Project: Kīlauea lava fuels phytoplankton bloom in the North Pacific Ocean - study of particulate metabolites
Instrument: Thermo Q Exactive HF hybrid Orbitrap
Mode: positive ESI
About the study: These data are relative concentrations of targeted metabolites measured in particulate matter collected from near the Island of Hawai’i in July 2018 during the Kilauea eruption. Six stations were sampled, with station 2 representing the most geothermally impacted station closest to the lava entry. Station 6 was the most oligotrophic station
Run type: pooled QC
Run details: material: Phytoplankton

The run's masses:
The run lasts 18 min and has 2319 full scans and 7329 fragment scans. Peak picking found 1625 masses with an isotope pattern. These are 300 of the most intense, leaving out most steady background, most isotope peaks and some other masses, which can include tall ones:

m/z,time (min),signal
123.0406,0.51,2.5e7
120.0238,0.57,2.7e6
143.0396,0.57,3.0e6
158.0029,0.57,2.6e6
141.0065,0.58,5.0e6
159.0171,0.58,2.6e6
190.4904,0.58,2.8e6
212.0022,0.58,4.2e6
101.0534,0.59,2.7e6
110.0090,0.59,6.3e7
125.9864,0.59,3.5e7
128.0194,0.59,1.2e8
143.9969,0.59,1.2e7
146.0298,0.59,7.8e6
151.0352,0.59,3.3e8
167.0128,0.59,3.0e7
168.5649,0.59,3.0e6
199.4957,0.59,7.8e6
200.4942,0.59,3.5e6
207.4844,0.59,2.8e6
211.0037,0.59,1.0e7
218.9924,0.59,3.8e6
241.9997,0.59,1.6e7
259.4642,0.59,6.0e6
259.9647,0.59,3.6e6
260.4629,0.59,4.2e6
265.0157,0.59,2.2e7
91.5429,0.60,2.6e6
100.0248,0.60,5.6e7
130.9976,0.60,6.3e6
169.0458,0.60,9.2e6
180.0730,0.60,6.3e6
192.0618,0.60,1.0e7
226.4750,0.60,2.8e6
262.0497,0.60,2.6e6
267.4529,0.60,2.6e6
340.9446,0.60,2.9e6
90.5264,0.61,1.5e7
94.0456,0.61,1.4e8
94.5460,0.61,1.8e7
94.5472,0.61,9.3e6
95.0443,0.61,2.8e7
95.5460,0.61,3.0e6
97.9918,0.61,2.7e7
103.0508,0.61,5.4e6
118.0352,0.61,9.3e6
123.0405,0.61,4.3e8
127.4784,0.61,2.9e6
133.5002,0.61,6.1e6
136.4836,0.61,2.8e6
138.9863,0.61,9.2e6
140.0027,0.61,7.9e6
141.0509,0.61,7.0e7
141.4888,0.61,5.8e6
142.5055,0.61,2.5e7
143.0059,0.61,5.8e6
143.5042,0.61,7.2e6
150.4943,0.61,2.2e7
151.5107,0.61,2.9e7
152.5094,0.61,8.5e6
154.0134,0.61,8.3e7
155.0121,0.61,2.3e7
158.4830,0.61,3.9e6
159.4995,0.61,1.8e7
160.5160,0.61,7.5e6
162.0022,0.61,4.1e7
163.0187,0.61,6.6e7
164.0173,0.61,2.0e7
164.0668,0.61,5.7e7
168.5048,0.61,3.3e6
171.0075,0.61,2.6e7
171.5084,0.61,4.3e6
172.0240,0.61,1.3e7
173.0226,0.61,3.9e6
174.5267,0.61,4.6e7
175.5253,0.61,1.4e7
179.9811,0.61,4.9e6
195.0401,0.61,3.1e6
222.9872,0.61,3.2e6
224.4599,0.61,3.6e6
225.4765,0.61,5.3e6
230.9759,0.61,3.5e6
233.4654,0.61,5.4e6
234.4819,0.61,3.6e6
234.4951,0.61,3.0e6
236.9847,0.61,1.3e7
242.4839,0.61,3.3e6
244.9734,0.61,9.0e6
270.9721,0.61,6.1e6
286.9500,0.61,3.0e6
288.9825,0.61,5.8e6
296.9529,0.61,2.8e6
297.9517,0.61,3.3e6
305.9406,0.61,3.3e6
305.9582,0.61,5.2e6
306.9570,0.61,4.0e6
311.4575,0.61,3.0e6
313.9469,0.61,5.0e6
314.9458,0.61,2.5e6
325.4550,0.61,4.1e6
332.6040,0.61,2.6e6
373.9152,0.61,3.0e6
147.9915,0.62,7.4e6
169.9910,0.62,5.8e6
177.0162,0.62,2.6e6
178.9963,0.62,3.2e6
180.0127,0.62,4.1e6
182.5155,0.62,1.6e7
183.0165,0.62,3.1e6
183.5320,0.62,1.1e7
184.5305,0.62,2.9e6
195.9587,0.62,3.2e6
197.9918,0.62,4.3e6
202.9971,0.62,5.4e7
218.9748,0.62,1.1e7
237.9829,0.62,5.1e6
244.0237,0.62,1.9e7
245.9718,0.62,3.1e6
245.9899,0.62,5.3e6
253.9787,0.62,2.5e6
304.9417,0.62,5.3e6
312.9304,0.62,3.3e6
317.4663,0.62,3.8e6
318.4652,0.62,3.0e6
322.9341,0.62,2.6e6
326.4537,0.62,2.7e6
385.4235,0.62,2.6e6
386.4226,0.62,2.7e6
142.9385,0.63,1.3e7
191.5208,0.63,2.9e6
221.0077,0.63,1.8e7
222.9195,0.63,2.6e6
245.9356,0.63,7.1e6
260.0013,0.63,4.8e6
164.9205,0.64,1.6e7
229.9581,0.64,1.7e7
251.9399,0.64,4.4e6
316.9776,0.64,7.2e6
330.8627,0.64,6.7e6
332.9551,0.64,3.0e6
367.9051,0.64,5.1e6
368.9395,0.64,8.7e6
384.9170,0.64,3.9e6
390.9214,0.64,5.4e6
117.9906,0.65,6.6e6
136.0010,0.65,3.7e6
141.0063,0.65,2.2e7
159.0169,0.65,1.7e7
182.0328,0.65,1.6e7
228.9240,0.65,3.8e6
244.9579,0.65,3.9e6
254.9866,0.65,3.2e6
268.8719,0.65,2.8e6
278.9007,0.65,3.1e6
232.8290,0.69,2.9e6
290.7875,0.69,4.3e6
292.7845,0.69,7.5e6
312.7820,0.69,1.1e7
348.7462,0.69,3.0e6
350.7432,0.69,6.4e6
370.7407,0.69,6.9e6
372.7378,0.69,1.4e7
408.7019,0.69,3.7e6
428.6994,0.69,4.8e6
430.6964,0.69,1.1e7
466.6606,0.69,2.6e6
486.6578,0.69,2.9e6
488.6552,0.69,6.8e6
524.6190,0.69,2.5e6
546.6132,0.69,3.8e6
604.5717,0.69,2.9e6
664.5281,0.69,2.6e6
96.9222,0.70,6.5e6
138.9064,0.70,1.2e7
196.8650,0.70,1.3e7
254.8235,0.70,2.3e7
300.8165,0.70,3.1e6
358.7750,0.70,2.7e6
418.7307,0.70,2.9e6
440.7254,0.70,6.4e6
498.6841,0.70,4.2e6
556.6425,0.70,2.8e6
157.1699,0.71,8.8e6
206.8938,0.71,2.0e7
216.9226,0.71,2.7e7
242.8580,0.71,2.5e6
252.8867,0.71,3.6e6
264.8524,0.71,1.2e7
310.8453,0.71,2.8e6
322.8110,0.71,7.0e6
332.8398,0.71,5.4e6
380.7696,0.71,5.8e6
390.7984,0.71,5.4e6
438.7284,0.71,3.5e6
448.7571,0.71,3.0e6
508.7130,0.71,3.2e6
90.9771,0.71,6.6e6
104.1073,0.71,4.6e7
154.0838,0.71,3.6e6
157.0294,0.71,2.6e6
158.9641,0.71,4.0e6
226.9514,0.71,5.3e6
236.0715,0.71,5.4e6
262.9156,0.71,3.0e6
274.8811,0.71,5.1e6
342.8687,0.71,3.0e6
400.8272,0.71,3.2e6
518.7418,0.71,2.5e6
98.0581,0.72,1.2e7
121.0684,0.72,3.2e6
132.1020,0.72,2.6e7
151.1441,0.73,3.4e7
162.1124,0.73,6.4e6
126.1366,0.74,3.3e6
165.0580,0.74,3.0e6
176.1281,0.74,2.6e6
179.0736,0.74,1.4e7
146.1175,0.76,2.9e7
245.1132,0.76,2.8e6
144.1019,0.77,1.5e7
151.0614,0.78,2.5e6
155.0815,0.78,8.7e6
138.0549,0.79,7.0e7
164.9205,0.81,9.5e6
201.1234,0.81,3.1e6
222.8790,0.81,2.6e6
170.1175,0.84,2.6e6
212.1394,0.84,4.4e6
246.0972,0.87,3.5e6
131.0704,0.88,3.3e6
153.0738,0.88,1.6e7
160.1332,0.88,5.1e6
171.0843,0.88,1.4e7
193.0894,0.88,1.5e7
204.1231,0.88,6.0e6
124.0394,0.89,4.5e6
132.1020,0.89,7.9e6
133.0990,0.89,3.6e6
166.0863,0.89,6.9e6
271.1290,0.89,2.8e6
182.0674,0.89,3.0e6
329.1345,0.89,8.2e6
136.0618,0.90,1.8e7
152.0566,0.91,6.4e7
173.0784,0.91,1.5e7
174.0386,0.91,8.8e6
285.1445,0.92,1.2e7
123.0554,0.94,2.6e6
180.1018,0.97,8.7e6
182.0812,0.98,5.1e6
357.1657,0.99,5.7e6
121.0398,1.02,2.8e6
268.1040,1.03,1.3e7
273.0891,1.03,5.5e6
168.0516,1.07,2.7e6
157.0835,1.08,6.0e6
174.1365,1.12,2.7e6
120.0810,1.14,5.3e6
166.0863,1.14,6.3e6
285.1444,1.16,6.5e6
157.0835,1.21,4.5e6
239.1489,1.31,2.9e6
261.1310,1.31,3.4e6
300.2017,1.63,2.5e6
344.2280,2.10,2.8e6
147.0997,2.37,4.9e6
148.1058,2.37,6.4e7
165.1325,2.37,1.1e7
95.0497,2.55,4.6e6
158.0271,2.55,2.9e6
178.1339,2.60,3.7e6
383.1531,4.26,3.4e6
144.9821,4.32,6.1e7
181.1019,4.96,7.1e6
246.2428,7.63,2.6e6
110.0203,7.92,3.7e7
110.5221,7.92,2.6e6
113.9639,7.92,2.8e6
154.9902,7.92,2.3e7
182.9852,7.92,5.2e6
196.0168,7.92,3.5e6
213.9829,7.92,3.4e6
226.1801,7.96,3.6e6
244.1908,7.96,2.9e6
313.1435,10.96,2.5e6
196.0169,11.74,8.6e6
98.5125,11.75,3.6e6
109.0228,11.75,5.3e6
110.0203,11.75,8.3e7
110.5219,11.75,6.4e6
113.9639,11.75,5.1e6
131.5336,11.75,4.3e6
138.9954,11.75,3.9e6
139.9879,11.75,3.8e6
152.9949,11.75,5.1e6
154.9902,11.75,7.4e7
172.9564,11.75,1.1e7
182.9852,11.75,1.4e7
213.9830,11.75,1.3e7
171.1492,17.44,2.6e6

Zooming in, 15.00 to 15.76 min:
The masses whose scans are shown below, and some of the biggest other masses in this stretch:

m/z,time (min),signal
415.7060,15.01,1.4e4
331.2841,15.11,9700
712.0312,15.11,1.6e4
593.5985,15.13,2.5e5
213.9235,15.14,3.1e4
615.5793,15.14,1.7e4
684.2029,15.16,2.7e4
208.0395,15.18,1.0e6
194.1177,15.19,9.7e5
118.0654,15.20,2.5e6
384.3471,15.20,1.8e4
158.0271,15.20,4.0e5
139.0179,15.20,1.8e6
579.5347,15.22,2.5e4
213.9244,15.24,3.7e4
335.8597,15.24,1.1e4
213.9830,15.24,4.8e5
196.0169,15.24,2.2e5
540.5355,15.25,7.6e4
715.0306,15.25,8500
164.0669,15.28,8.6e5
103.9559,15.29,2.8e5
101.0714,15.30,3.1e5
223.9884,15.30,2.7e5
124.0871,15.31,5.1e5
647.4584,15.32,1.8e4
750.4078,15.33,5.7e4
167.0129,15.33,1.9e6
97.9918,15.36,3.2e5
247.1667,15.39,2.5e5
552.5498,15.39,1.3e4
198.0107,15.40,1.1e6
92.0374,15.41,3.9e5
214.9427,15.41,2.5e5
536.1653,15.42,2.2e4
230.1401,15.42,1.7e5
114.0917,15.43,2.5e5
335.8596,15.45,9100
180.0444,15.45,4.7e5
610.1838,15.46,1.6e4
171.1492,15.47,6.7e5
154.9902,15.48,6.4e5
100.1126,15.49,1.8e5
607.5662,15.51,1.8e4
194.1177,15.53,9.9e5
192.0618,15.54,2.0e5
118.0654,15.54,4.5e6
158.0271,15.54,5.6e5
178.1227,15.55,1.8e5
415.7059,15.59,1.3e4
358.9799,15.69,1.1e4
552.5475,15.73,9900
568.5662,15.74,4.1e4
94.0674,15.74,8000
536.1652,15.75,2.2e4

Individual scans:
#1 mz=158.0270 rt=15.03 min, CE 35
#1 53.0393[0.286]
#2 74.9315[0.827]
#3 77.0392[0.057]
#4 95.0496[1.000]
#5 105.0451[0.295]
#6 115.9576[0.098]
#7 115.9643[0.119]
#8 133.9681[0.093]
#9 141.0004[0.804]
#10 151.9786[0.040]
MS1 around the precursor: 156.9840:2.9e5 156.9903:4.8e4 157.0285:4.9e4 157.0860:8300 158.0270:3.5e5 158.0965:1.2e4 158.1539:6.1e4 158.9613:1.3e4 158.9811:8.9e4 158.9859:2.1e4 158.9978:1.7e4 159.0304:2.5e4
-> Ion formula C6H8NO2S+; adduct and structure open. Likely class: Benzene and substituted derivatives.
Annotated peaks: 53.0393 = C4H5+ (loss of C2H3NO2S); 77.0392 = C6H5+ (loss of H3NO2S); 95.0496 = C6H7O+ (loss of HNOS); 141.0004 = C6H5O2S+ (loss of NH3)

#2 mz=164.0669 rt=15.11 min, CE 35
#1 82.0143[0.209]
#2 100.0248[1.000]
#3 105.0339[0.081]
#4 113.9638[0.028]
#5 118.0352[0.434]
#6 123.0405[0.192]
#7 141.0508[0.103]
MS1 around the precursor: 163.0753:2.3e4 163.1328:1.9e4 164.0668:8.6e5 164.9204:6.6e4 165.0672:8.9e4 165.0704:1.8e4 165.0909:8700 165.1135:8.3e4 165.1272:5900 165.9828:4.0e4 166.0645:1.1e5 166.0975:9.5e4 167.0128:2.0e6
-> Reads as magnesium adduct ion (MgC6H10N3O+).

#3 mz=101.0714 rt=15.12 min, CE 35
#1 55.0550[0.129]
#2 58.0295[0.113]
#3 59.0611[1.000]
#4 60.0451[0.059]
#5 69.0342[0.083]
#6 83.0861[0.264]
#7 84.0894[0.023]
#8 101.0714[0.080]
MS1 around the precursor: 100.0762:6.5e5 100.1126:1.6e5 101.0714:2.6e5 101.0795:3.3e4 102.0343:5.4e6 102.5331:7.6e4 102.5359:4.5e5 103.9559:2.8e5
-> Ion C4H9N2O+, likely [M+H]+ of C4H8N2O; structure open.
Annotated peaks: 58.0295 = C2H4NO+ (loss of C2H5N); 59.0611 = C2H7N2+ (loss of C2H2O); 60.0451 = C2H6NO+ (loss of C2H3N); 101.0714 = C4H9N2O+ precursor
Possible structures for C4H8N2O [M+H]+ (probability): CC(=O)N(C)C=N (in silico) 20%; none of these 80%

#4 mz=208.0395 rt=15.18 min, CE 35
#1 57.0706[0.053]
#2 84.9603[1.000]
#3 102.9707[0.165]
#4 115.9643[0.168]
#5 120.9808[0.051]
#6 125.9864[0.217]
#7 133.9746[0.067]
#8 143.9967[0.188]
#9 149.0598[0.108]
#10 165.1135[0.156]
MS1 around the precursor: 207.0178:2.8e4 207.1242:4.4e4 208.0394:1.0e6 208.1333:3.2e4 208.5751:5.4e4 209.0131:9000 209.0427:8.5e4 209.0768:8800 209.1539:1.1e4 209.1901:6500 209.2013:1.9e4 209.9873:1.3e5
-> Reads as calcium adduct ion (CaC7H10N3O2+).

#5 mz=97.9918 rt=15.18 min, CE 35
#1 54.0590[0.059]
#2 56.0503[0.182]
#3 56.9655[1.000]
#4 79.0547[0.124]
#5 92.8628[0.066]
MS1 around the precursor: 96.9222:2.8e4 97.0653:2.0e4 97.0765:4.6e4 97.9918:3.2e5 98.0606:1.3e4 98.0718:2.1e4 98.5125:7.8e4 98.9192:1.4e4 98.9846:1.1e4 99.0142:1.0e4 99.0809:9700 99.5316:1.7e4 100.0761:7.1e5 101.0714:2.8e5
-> No confident match or formula.

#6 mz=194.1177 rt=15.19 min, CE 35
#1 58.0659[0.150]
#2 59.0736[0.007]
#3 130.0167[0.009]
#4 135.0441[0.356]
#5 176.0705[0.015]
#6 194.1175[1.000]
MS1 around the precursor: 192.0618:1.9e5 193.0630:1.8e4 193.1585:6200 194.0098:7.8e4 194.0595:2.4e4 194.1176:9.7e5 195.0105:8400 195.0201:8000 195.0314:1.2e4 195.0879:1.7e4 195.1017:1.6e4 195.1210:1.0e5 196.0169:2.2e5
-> Tentatively (4-carboxyphenyl)methyl-trimethylazanium, C[N+](C)(C)Cc1ccc(C(=O)O)cc1 (C11H16NO2, [M]+).
Annotated peaks: 58.0659 = C3H8N+ (loss of C8H8O2); 135.0441 = C8H7O2+ (loss of C3H9N); 194.1175 = C11H16NO2+ precursor
Possible structures for C11H16NO2 [M]+ (probability): (4-carboxyphenyl)methyl-trimethylazanium, C[N+](C)(C)Cc1ccc(C(=O)O)cc1 58%; (3-carboxyphenyl)methyl-trimethylazanium, C[N+](C)(C)Cc1cccc(C(=O)O)c1 6%; none of these 36%

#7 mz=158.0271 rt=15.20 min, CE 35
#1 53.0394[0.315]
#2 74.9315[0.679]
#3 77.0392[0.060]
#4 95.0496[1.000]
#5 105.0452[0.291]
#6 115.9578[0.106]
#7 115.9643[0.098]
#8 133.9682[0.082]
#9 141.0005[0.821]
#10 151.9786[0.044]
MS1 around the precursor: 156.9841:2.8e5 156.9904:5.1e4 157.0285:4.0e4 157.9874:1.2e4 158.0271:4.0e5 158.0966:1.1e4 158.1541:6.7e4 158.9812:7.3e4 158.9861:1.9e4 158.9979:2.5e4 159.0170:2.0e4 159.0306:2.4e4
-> Ion formula C6H8NO2S+; adduct and structure open.
Annotated peaks: 53.0394 = C4H5+ (loss of C2H3NO2S); 77.0392 = C6H5+ (loss of H3NO2S); 95.0496 = C6H7O+ (loss of HNOS); 141.0005 = C6H5O2S+ (loss of NH3)

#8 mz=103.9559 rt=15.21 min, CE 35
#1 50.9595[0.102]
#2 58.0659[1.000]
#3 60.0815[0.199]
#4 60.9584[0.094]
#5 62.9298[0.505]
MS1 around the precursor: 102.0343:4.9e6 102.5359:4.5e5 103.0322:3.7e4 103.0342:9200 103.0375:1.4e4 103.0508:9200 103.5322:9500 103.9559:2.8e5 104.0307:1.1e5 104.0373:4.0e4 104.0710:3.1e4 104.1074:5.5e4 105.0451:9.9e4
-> Unknown.

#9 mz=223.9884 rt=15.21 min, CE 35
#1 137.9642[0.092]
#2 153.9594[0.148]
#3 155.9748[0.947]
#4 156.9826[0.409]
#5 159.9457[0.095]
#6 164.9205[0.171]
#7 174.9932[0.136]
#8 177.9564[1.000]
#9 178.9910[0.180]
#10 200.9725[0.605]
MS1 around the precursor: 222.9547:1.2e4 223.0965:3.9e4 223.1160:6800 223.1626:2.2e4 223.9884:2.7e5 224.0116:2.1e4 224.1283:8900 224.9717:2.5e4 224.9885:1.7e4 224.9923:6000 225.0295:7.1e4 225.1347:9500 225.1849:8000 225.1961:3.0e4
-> Likely inorganic or metal-containing ion.

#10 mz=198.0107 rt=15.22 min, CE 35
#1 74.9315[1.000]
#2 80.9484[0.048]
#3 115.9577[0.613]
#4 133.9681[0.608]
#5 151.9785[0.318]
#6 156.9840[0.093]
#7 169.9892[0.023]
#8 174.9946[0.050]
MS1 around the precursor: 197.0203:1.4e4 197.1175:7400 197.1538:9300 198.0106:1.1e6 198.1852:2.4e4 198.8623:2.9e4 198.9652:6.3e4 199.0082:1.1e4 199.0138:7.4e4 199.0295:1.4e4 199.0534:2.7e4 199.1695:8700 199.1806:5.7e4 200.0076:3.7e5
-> Likely inorganic or metal-containing ion.

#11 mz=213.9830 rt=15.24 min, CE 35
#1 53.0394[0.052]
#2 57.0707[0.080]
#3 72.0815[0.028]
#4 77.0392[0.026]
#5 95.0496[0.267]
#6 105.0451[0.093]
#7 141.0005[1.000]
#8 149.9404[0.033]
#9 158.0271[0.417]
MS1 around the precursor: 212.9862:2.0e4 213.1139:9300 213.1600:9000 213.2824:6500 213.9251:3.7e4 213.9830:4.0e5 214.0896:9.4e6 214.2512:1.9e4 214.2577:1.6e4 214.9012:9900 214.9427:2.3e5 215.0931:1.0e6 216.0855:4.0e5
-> Not annotated. The spectrum may be mixed.

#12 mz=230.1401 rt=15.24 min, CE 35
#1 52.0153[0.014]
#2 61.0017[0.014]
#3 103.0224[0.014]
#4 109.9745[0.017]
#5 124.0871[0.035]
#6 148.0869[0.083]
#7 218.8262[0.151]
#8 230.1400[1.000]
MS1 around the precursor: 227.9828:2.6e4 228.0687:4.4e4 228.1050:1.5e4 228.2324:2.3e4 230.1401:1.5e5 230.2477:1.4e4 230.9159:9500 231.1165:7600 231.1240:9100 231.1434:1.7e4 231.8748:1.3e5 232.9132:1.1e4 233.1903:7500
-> Ion formula C12H16N5+; adduct and structure open. This scan alone may not settle the call.

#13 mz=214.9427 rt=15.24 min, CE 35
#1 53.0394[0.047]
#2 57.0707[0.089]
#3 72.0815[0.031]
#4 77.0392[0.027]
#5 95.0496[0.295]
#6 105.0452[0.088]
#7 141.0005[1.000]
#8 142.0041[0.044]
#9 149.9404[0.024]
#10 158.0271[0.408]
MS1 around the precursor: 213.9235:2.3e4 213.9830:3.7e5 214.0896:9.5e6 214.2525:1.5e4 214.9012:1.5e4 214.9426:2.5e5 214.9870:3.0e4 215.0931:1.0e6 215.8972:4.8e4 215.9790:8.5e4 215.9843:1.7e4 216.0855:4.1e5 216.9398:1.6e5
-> Unknown. The spectrum may be mixed.

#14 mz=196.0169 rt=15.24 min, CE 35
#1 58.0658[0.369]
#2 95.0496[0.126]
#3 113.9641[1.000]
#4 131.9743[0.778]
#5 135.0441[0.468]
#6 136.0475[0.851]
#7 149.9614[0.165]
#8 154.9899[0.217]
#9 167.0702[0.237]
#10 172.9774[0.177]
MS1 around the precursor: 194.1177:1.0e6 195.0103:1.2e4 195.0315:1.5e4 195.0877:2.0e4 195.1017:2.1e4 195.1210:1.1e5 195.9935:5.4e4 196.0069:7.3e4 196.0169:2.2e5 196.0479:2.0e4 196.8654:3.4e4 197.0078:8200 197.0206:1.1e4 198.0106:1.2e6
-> Likely inorganic or metal-containing ion.

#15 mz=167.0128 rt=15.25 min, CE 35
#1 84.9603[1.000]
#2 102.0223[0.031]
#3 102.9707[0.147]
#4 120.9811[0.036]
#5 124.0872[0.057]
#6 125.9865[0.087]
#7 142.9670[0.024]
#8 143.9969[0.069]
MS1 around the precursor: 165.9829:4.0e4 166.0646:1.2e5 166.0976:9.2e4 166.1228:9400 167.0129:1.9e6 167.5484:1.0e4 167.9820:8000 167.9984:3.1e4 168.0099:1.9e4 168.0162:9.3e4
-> Likely inorganic or metal-containing ion.

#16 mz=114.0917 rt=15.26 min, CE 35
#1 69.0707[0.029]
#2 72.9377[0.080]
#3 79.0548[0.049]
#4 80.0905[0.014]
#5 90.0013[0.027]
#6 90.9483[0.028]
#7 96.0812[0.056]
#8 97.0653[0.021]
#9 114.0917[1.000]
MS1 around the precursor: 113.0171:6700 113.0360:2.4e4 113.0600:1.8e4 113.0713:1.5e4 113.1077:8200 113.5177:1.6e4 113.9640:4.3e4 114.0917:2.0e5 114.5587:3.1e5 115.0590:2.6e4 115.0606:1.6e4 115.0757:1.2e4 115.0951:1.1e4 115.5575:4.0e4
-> Tentatively Caprolactam, OC1=NCCCCC1 (C6H11NO, [M+H]+). The spectrum may be mixed.
Annotated peaks: 69.0707 = C5H9+ (loss of CH3NO); 79.0548 = C6H7+ (loss of H2O + NH3); 96.0812 = C6H10N+ (loss of H2O); 97.0653 = C6H9O+ (loss of NH3); 114.0917 = C6H12NO+ precursor
Possible structures (probability): Caprolactam, OC1=NCCCCC1 as [M+H]+ 53%; Aminocaproic acid, NCCCCCC(=O)O as [M+H-H2O]+ 6%; none of these 41%

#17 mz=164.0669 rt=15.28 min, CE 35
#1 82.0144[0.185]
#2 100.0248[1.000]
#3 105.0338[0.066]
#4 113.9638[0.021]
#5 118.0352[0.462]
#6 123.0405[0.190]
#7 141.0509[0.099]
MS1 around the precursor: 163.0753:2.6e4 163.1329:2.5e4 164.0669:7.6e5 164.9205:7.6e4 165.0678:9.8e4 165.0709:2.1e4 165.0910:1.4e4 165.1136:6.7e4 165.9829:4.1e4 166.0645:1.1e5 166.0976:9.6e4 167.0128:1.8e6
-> Reads as magnesium adduct ion (MgC6H10N3O+).

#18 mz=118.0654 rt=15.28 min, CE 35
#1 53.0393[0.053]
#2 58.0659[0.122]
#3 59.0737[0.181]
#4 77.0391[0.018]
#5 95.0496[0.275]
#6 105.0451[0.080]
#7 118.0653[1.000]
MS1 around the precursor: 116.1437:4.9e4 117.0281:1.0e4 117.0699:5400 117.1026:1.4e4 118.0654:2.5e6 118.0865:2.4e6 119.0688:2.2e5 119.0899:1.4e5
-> Ion formula C8H8N+; adduct and structure open.

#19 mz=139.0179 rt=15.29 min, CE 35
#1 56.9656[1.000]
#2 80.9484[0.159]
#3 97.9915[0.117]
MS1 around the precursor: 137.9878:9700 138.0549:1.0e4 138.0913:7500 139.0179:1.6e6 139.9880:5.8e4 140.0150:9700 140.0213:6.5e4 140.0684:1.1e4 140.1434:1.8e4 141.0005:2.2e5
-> Likely inorganic or metal-containing ion. This scan alone may not settle the call.

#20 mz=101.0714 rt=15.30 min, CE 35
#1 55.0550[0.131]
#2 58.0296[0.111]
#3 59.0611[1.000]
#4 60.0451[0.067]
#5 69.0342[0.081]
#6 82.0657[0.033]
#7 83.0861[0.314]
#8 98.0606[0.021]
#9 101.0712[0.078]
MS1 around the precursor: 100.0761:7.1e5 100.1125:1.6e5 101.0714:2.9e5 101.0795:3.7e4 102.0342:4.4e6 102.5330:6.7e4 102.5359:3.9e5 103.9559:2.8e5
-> Ion C4H9N2O+, likely [M+H]+ of C4H8N2O; structure open. Likely class: Carboxylic acids and derivatives.
Annotated peaks: 58.0296 = C2H4NO+ (loss of C2H5N); 59.0611 = C2H7N2+ (loss of C2H2O); 60.0451 = C2H6NO+ (loss of C2H3N); 101.0712 = C4H9N2O+ precursor
Possible structures for C4H8N2O [M+H]+ (probability): CC(=O)N(C)C=N (in silico) 20%; none of these 80%

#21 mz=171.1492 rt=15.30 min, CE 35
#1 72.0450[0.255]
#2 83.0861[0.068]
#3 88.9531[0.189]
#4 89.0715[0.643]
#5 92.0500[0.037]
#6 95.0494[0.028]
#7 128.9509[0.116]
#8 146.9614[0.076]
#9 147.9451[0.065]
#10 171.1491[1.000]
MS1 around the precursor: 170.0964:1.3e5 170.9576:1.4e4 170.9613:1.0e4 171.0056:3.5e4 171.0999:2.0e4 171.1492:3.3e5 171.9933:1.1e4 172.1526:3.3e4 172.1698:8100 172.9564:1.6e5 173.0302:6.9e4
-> Ion C9H19N2O+, likely [M+H]+ of C9H18N2O; structure open. This scan alone may not settle the call.
Annotated peaks: 72.0450 = C3H6NO+ (loss of C6H13N); 83.0861 = C6H11+ (loss of C3H8N2O); 89.0715 = C3H9N2O+ (loss of C6H10); 92.0500 = C6H6N+; 171.1491 = C9H19N2O+ precursor
Possible structures for C9H18N2O [M+H]+ (probability): 3-Cyclohexyl-1,1-dimethylurea, CN(C)C(=O)NC1CCCCC1 32%; none of these 68%

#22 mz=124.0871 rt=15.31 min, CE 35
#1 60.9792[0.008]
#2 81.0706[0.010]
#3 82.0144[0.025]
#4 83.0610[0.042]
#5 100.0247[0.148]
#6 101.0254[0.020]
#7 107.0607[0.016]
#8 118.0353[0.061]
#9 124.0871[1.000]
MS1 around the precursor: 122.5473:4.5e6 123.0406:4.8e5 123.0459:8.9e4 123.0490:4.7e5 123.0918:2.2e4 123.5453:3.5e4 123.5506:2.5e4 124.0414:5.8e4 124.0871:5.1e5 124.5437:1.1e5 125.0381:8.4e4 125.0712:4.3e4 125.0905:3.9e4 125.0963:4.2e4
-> Ion formula C6H10N3+; adduct and structure open.

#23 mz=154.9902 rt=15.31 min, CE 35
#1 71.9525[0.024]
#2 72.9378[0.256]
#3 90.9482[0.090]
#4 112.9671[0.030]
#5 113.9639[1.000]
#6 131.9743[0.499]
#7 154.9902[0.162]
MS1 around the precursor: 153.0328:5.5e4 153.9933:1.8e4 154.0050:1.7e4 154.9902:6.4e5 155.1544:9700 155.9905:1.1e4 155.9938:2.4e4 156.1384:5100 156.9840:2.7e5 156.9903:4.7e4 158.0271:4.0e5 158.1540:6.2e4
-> Likely inorganic or metal-containing ion.

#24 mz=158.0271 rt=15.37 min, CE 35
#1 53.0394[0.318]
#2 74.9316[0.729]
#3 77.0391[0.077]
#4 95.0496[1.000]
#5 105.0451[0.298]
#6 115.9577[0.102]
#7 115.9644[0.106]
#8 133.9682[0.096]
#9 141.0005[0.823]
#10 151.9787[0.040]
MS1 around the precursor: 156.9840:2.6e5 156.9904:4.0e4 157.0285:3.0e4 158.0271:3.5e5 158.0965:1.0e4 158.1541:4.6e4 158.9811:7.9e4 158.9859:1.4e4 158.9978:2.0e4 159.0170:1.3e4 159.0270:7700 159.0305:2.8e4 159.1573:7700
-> Ion formula C6H8NO2S+; adduct and structure open. Likely class: Benzene and substituted derivatives.
Annotated peaks: 53.0394 = C4H5+ (loss of C2H3NO2S); 77.0391 = C6H5+ (loss of H3NO2S); 95.0496 = C6H7O+ (loss of HNOS); 141.0005 = C6H5O2S+ (loss of NH3)

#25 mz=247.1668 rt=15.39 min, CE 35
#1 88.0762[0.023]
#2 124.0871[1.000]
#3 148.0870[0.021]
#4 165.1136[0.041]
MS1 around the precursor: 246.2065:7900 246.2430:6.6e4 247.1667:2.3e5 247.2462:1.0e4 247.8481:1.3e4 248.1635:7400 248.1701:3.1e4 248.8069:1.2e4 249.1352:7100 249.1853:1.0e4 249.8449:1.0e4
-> Ion formula C12H19N6+; adduct and structure open.
Annotated peaks: 124.0871 = C6H10N3+ (loss of C6H9N3); 165.1136 = C8H13N4+ (loss of C4H6N2)

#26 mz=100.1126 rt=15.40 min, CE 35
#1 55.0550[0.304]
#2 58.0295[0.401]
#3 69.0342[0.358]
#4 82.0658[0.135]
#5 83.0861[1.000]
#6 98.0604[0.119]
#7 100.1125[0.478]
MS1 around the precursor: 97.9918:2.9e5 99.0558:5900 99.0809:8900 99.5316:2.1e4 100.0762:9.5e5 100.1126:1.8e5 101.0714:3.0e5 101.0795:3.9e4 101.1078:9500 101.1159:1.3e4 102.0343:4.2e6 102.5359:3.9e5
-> Tentative composition C6H14N+. This spectrum alone may not be enough to confirm it. The spectrum may be mixed.
Annotated peaks: 55.0550 = C4H7+ (loss of C2H7N); 83.0861 = C6H11+ (loss of NH3); 100.1125 = C6H14N+ precursor

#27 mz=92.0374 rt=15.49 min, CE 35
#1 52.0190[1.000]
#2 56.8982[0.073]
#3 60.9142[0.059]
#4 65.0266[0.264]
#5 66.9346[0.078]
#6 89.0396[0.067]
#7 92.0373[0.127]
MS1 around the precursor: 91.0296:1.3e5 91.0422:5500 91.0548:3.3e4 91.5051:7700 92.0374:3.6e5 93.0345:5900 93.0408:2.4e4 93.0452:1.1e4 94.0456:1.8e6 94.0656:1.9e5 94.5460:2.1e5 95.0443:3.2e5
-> Losses from the precursor: HCN to 65.0266.

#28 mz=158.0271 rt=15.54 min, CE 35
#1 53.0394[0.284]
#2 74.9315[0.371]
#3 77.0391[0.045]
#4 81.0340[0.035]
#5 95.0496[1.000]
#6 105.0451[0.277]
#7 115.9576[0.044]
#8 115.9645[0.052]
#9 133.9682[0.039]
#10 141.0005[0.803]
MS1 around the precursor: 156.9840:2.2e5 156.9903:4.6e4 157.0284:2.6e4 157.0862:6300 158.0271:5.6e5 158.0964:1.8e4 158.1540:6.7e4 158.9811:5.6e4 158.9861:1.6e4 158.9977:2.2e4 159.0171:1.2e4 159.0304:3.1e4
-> [M+H]+ of Benzenesulfonamide (C6H7NO2S); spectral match. N=S(=O)(O)c1ccccc1.
Annotated peaks: 53.0394 = C4H5+ (loss of C2H3NO2S); 77.0391 = C6H5+ phenyl; 81.0340 = C5H5O+ (loss of CH3NOS); 95.0496 = C6H7O+ (loss of HNOS); 141.0005 = C6H5O2S+ (loss of NH3)

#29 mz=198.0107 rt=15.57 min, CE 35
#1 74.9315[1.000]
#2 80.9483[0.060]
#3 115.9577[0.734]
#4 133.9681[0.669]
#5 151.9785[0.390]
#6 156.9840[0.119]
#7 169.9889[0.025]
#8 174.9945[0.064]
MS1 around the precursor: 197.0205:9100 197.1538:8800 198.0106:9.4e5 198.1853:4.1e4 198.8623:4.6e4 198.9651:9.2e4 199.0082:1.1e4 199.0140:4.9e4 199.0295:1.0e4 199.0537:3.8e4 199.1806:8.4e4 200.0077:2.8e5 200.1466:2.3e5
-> Likely inorganic or metal-containing ion.

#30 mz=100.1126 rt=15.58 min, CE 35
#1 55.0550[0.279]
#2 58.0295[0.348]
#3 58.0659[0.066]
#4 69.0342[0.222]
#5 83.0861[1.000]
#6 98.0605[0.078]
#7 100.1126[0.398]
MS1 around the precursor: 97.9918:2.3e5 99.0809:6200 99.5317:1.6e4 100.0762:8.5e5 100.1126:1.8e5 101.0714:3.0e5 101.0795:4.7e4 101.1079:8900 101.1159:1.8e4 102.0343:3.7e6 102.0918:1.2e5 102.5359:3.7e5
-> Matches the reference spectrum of Cyclohexylamine. Formula C6H13N, ion [M+H]+, structure NC1CCCCC1. Isomers are not excluded. Compound class: Organic nitrogen compounds > Organonitrogen compounds.
Annotated peaks: 55.0550 = C4H7+ (loss of C2H7N); 83.0861 = C6H11+ (loss of NH3); 100.1126 = C6H14N+ precursor

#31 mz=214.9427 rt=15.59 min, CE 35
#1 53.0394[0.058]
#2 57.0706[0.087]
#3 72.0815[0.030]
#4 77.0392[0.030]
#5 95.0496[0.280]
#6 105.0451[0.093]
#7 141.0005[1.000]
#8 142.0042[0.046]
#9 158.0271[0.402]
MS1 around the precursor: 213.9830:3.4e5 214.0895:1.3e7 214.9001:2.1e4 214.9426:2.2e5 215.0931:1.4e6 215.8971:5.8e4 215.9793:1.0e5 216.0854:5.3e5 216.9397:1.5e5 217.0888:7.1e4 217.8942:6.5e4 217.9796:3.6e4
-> Unassigned. The spectrum may be mixed.

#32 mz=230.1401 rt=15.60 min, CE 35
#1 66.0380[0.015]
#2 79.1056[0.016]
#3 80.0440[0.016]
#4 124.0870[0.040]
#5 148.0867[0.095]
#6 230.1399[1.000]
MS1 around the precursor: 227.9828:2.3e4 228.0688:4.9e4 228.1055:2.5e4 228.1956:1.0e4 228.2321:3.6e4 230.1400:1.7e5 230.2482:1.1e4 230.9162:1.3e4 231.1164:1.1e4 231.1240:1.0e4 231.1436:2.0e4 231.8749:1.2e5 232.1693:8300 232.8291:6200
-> Tentative composition C12H16N5+.
Annotated peaks: 124.0870 = C6H10N3+ (loss of C6H6N2); 148.0867 = C8H10N3+ (loss of C4H6N2); 230.1399 = C12H16N5+ precursor

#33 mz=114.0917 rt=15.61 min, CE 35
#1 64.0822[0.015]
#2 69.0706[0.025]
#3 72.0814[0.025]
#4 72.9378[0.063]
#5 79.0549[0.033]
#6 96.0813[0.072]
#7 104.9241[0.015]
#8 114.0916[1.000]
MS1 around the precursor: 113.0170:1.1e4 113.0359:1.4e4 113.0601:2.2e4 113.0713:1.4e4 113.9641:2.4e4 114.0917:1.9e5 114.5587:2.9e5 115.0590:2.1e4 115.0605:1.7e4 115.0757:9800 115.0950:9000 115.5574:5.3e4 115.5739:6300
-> Tentatively Caprolactam, OC1=NCCCCC1 (C6H11NO, [M+H]+). The spectrum may be mixed.
Annotated peaks: 69.0706 = C5H9+ (loss of CH3NO); 72.0814 = C4H10N+ (loss of C2H2O); 79.0549 = C6H7+ (loss of H2O + NH3); 96.0813 = C6H10N+ (loss of H2O); 114.0916 = C6H12NO+ precursor
Possible structures (probability): Caprolactam, OC1=NCCCCC1 as [M+H]+ 51%; Aminocaproic acid, NCCCCCC(=O)O as [M+H-H2O]+ 6%; none of these 43%

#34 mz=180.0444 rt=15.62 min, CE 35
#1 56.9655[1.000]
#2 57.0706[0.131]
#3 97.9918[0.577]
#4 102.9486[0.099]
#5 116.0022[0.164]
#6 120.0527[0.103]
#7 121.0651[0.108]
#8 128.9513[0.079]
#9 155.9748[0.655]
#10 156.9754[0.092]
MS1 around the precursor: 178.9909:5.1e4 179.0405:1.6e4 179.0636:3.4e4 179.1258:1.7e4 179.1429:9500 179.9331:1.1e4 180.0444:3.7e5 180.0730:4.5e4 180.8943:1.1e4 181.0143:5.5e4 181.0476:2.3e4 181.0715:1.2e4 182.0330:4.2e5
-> Not annotated.

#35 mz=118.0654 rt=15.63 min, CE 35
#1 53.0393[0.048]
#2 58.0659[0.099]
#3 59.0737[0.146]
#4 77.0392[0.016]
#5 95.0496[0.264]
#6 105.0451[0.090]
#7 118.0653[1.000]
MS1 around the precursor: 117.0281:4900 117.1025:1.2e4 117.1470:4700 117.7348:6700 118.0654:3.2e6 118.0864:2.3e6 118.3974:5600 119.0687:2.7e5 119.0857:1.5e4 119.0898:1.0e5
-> Tentative composition C8H8N+.

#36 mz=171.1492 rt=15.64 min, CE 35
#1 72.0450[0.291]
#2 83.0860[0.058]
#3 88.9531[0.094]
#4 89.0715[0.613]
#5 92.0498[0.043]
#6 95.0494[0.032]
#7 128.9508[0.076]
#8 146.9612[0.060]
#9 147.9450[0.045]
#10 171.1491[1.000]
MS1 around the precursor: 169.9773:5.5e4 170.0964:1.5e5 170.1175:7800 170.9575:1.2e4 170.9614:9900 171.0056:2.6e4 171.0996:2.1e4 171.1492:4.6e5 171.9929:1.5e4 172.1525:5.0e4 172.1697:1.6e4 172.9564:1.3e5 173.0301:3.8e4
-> Tentatively 3-Cyclohexyl-1,1-dimethylurea, CN(C)C(=O)NC1CCCCC1 (C9H18N2O, [M+H]+).
Annotated peaks: 72.0450 = C3H6NO+ (loss of C6H13N); 83.0860 = C6H11+ (loss of C3H8N2O); 89.0715 = C3H9N2O+ (loss of C6H10); 92.0498 = C6H6N+; 171.1491 = C9H19N2O+ precursor
Possible structures for C9H18N2O [M+H]+ (probability): 3-Cyclohexyl-1,1-dimethylurea, CN(C)C(=O)NC1CCCCC1 64%; none of these 36%

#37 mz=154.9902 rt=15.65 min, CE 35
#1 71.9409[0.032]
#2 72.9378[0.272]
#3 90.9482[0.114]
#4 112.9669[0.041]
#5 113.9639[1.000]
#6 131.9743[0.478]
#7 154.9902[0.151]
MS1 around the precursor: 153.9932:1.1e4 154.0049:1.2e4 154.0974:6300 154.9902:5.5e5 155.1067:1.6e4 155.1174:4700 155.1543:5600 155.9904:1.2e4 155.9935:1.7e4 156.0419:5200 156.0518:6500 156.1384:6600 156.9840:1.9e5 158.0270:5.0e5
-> Likely inorganic or metal-containing ion.

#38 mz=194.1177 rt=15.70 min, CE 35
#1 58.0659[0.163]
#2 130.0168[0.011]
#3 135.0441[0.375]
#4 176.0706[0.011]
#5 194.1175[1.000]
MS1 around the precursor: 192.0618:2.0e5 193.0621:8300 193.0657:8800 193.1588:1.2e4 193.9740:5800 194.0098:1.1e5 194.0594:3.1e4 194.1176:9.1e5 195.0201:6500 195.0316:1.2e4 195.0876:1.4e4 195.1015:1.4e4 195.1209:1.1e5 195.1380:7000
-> Tentatively (4-carboxyphenyl)methyl-trimethylazanium, C[N+](C)(C)Cc1ccc(C(=O)O)cc1 (C11H16NO2, [M]+).
Annotated peaks: 58.0659 = C3H8N+ (loss of C8H8O2); 135.0441 = C8H7O2+ (loss of C3H9N); 194.1175 = C11H16NO2+ precursor
Possible structures for C11H16NO2 [M]+ (probability): (4-carboxyphenyl)methyl-trimethylazanium, C[N+](C)(C)Cc1ccc(C(=O)O)cc1 57%; (3-carboxyphenyl)methyl-trimethylazanium, C[N+](C)(C)Cc1cccc(C(=O)O)c1 6%; none of these 37%

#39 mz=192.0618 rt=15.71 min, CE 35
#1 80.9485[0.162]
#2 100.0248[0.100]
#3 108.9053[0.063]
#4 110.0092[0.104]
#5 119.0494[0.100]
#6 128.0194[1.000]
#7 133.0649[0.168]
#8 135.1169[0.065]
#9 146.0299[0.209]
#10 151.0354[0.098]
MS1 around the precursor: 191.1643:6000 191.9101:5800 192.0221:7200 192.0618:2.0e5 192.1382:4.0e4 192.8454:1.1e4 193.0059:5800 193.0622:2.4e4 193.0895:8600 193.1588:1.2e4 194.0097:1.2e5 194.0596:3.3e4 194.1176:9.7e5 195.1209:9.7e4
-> Not annotated.

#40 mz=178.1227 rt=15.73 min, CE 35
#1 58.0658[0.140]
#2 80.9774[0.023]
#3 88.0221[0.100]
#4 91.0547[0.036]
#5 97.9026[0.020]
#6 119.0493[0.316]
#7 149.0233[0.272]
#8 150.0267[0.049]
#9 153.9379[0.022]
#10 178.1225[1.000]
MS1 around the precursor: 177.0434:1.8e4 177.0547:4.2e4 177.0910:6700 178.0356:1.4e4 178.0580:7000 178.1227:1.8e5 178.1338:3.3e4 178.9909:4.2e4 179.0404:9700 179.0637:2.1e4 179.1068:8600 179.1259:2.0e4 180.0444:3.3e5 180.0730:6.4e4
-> Ion C11H16NO+, likely [M]+ of C11H16NO; structure open.
Annotated peaks: 58.0658 = C3H8N+ (loss of C8H8O); 91.0547 = C7H7+ (loss of C4H9NO); 119.0493 = C8H7O+ (loss of C3H9N); 178.1225 = C11H16NO+ precursor

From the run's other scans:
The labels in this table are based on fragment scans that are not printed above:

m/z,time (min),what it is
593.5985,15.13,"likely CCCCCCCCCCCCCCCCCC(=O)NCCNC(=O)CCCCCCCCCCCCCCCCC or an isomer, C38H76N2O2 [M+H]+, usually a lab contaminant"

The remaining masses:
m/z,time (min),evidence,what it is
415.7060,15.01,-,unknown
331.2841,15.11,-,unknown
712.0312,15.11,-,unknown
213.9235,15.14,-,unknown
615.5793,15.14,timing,"probably [M+Na]+ of the molecule that gives 593.5985 (C38H76N2O2), usually a lab contaminant"
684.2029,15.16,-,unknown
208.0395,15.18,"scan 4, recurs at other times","probably a calcium adduct ion (perhaps background, or a peak's tail)"
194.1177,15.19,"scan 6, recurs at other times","tentatively (4-carboxyphenyl)methyl-trimethylazanium, C11H16NO2 [M]+, usually a lab contaminant (perhaps background, or a peak's tail)"
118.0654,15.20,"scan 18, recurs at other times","probably C8H8N+ (perhaps background, or a peak's tail)"
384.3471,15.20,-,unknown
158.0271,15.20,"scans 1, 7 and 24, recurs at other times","C6H8NO2S+ (perhaps background, or a peak's tail)"
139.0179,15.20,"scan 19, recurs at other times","probably an inorganic or metal-containing ion (perhaps background, or a peak's tail)"
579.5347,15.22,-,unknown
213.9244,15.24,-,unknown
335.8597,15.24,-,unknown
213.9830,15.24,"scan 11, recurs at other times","unknown (perhaps background, or a peak's tail)"
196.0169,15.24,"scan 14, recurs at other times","probably an inorganic or metal-containing ion (perhaps background, or a peak's tail)"
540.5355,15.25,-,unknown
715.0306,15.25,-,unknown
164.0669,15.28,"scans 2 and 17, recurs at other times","probably a magnesium adduct ion (perhaps background, or a peak's tail)"
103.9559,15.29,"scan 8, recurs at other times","unknown (perhaps background, or a peak's tail)"
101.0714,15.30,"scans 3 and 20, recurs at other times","probably C4H8N2O [M+H]+ (perhaps background, or a peak's tail)"
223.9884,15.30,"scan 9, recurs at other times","probably an inorganic or metal-containing ion (perhaps background, or a peak's tail)"
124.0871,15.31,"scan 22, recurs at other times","probably C6H10N3+ (perhaps background, or a peak's tail)"
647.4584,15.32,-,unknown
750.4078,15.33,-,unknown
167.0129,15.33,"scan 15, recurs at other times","probably an inorganic or metal-containing ion (perhaps background, or a peak's tail)"
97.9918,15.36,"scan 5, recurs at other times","unknown (perhaps background, or a peak's tail)"
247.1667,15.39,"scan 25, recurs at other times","C12H19N6+ (perhaps background, or a peak's tail)"
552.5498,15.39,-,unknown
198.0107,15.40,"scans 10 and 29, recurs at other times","probably an inorganic or metal-containing ion (perhaps background, or a peak's tail)"
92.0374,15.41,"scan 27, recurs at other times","unknown (perhaps background, or a peak's tail)"
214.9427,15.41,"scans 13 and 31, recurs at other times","unknown (perhaps background, or a peak's tail)"
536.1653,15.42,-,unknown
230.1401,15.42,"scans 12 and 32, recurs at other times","probably C12H16N5+ (perhaps background, or a peak's tail)"
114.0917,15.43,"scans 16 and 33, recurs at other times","tentatively Caprolactam, C6H11NO [M+H]+ (the spectrum may be mixed), usually a lab contaminant (perhaps background, or a peak's tail)"
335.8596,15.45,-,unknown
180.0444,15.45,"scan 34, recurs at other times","unknown (perhaps background, or a peak's tail)"
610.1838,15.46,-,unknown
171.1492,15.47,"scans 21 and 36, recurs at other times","tentatively 3-Cyclohexyl-1,1-dimethylurea, C9H18N2O [M+H]+ (perhaps background, or a peak's tail)"
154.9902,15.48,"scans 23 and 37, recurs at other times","probably an inorganic or metal-containing ion (perhaps background, or a peak's tail)"
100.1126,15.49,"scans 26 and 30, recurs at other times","putatively Cyclohexylamine, C6H13N [M+H]+, usually a lab contaminant (perhaps background, or a peak's tail)"
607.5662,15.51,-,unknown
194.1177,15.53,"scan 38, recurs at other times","tentatively (4-carboxyphenyl)methyl-trimethylazanium, C11H16NO2 [M]+, usually a lab contaminant (perhaps background, or a peak's tail)"
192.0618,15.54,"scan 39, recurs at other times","unknown (perhaps background, or a peak's tail)"
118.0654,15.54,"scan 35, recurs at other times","tentatively C8H8N+ (perhaps background, or a peak's tail)"
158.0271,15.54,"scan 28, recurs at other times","putatively Benzenesulfonamide, C6H7NO2S [M+H]+ (perhaps background, or a peak's tail)"
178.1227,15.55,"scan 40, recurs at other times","probably C11H16NO [M]+ (perhaps background, or a peak's tail)"
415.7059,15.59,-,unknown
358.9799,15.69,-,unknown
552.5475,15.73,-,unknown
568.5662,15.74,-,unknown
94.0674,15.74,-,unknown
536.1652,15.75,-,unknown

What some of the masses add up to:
- At 15.13 min, 2 masses probably come from one molecule, likely CCCCCCCCCCCCCCCCCC(=O)NCCNC(=O)CCCCCCCCCCCCCCCCC or an isomer (C38H76N2O2), usually a lab contaminant: 593.5985 [M+H]+ and 615.5793 [M+Na]+.